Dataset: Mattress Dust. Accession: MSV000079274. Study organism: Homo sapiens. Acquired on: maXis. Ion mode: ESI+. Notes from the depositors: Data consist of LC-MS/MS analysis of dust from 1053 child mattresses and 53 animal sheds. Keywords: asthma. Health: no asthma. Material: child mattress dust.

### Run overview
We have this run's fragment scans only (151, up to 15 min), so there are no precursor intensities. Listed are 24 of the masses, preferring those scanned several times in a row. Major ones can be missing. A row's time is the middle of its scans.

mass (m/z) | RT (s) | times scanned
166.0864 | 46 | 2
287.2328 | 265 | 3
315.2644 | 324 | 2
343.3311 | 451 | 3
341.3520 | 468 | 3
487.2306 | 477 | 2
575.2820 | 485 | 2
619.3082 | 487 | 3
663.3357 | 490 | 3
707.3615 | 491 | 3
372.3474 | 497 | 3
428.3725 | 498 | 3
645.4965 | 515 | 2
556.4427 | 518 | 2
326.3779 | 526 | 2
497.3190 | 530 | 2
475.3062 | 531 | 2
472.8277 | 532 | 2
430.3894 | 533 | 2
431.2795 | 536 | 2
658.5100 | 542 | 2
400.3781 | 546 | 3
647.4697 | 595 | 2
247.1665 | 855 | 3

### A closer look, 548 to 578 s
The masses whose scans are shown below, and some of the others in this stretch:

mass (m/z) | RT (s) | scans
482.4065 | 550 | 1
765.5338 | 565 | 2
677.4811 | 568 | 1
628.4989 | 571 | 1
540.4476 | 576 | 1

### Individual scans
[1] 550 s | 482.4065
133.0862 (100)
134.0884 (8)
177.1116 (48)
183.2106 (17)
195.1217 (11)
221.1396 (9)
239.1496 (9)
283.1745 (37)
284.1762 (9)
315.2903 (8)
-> Ion C25H56NO7+, likely [M+NH4]+ of C25H52O7; structure open. Likely class: Organooxygen compounds.
Peaks: 183.2106 C13H27+; 195.1217 C8H19O5+; 239.1496 C10H23O6+; 283.1745 C12H27O7+
Ranked candidates for C25H52O7 [M+NH4]+: CCCCCCCCCCCCCOCCOCCOCCOCCOCCOCCO, p=0.24; CCCCCCCCCCCC(C)OCCOCCOCCOCCOCCOCCO (in silico), p=0.08; not listed, p=0.68

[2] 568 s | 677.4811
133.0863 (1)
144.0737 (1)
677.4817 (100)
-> The ion is C34H70NaO11+. Another ion of the same compound would help confirm this.

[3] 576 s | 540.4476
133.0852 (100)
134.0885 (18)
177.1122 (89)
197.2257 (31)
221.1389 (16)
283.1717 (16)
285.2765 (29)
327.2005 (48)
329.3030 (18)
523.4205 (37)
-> Ion C28H62NO8+, likely [M+NH4]+ of C28H58O8; structure open. Likely class: Organooxygen compounds. A better scan would help confirm this.
Peaks: 197.2257 C14H29+; 285.2765 C18H37O2+; 327.2005 C14H31O8+; 523.4205 C28H59O8+ (NH3 lost)
Ranked candidates for C28H58O8 [M+NH4]+: CCCCCCCCCCCCCCOCCOCCOCCOCCOCCOCCOCCO, p=0.36; not listed, p=0.64

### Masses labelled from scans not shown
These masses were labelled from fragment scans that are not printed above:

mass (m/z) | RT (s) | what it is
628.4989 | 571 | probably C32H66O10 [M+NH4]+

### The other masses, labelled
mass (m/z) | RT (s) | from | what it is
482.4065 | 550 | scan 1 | probably C25H52O7 [M+NH4]+, in a PEG-type series, so probably a contaminant
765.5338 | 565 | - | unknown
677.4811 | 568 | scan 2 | probably C34H70NaO11+
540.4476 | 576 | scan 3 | probably C28H58O8 [M+NH4]+